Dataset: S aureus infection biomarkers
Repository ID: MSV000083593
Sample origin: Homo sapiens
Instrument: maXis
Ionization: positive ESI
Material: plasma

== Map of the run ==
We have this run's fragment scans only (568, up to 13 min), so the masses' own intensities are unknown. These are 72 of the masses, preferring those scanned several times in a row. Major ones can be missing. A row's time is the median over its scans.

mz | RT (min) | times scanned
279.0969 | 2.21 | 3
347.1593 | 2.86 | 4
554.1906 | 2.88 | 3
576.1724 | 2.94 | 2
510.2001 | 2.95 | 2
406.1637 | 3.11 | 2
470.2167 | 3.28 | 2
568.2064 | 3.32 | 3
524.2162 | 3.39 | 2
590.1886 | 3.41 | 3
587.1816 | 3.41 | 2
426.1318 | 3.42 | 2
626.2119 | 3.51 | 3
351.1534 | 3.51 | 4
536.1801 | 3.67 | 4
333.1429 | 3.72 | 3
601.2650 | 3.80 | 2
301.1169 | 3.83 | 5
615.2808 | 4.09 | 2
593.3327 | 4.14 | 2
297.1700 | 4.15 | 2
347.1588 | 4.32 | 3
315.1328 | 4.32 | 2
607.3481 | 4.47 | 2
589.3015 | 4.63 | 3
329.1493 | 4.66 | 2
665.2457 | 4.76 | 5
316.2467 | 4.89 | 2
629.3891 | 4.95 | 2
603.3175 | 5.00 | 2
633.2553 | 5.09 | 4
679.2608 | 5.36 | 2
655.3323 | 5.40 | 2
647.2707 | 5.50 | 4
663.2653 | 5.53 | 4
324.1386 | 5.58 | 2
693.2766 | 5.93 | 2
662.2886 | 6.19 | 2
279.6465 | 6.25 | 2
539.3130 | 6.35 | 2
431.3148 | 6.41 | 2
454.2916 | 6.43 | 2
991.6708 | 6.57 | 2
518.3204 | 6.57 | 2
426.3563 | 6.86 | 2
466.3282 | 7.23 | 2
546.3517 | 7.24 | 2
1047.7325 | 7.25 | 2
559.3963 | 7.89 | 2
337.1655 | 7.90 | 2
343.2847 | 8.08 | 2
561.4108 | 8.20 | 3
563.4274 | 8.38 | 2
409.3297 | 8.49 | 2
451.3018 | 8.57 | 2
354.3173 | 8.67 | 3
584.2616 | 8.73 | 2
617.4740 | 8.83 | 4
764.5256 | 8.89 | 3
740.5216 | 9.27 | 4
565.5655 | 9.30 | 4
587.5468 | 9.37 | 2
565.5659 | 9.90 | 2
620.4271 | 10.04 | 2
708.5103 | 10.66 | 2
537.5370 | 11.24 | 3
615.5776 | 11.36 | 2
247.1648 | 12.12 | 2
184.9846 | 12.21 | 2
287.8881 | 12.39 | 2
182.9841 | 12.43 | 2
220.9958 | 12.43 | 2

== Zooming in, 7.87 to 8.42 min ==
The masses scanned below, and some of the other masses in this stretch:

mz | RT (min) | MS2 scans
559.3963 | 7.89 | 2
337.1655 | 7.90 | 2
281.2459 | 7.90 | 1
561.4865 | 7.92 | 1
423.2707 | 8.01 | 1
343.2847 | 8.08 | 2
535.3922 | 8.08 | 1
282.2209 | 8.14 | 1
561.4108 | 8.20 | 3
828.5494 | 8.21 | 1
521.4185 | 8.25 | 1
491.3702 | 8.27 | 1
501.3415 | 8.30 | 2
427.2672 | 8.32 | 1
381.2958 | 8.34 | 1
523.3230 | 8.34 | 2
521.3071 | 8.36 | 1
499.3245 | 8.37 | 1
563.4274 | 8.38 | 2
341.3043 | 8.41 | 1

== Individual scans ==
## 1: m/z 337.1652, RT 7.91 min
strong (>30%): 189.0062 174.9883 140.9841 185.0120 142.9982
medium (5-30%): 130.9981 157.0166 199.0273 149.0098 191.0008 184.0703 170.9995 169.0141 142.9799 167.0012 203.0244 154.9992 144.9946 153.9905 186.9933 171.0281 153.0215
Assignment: Reads as metal adduct ion. This scan alone may not settle the call.

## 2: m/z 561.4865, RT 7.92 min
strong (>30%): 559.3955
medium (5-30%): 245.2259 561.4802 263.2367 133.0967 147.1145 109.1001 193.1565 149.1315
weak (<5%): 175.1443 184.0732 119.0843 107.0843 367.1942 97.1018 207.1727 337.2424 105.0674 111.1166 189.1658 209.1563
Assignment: Best ion formula, uncertain: C36H65O4+. Some main peaks are unassigned, so the spectrum may be mixed.

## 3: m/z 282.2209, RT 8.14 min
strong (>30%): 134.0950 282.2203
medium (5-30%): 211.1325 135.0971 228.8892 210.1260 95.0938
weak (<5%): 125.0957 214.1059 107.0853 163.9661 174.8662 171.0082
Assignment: Likely formula C20H27N ([M+H]+, ion C20H28N+). Likely class: Benzene and substituted derivatives. This scan alone may not settle the call.
Candidates for C20H27N [M+H]+, with the chance of each:
29% N-phenyl-4-(2,4,4-trimethylpentan-2-yl)aniline, CC(C)(C)CC(C)(C)c1ccc(Nc2ccccc2)cc1
3% DBDPA, CC(C)(C)c1ccc(Nc2ccc(C(C)(C)C)cc2)cc1
68% not listed
Peak formulas, by exact mass:
107.0853 = C8H11+
134.0950 = C9H12N+
210.1260 = C15H16N+ loss of C5H12
211.1325 = C15H17N+•
282.2203 = precursor

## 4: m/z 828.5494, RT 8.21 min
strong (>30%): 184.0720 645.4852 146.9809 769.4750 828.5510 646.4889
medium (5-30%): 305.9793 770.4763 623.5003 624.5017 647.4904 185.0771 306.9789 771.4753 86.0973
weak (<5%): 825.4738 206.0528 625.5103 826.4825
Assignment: Best ion formula, uncertain: C46H80NNaO8P+. Likely class: Glycerophospholipids.
Peak formulas, by exact mass:
146.9809 = C2H5NaO4P+
206.0528 = C5H14NNaO4P+
624.5017 = C35H72NNaO4P+
769.4750 = C43H71NaO8P+ loss of C3H9N
770.4763 = C43H72NaO8P+•
828.5510 = precursor

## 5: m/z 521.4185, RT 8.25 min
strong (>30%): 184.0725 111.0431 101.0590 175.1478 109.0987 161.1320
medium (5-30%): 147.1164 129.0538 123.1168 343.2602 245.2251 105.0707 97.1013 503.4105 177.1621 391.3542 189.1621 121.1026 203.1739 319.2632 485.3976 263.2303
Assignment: Formula C32H56O5 ([M+H]+), rings plus double bonds: 5. No structure assigned.
Peak formulas, by exact mass:
97.1013 = C7H13+
101.0590 = C5H9O2+
111.0431 = C6H7O2+
123.1168 = C9H15+
129.0538 = C6H9O3+
147.1164 = C11H15+
161.1320 = C12H17+
175.1478 = C13H19+
177.1621 = C13H21+
189.1621 = C14H21+
245.2251 = C18H29+
319.2632 = C21H35O2+
391.3542 = C26H47O2+
485.3976 = C32H53O3+ loss of 2 H2O

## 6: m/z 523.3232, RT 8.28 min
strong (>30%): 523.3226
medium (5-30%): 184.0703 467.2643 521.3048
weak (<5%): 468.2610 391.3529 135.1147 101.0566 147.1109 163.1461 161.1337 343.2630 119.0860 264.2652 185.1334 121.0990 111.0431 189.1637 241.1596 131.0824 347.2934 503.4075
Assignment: Fragments with one fitting formula: 147.1109 C6H15N2O2+. No formula scored well. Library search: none.

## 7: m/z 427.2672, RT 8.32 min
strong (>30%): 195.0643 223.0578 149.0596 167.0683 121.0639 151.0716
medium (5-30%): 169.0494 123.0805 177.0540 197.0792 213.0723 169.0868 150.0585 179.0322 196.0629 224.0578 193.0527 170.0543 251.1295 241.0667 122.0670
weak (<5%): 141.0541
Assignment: Best ion formula, uncertain: C23H39O7+.
Peak formulas, by exact mass:
121.0639 = C8H9O+
123.0805 = C8H11O+
141.0541 = C7H9O3+
149.0596 = C9H9O2+
167.0683 = C9H11O3+
169.0494 = C8H9O4+
177.0540 = C10H9O3+
179.0322 = C9H7O4+
195.0643 = C10H11O4+
197.0792 = C10H13O4+
223.0578 = C11H11O5+

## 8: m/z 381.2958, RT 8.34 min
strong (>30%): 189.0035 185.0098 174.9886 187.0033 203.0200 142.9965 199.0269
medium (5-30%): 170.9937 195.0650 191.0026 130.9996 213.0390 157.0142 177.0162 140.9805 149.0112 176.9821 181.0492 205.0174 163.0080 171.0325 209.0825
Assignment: Best ion formula, uncertain: C21H42NaO4+. This ion alone may not settle the call. Some main peaks are unassigned, so the spectrum may be mixed.

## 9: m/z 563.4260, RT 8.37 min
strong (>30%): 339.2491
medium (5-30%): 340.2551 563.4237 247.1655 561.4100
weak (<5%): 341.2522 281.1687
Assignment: Best ion formula, uncertain: C32H60NaO6+.
Peak formulas, by exact mass:
247.1655 = C14H24NaO2+
563.4237 = precursor

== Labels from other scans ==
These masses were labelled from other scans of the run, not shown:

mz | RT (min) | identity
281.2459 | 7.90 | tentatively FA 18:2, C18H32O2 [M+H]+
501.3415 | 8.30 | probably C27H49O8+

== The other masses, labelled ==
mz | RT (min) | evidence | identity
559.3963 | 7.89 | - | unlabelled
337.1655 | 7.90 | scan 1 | probably a metal adduct ion
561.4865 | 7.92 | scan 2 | tentatively C36H65O4+ (the spectrum may be mixed)
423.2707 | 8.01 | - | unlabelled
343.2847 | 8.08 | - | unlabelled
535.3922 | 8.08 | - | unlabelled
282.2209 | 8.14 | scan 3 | probably C20H27N [M+H]+
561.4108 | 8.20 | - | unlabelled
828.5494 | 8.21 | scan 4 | tentatively C46H80NNaO8P+
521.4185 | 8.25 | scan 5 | probably C32H56O5 [M+H]+
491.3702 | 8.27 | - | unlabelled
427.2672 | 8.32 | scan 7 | tentatively C23H39O7+
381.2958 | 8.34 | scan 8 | tentatively C21H42NaO4+ (the spectrum may be mixed)
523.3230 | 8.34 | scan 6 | unlabelled
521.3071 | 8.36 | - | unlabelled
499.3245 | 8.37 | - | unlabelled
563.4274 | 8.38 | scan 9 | tentatively C32H60NaO6+
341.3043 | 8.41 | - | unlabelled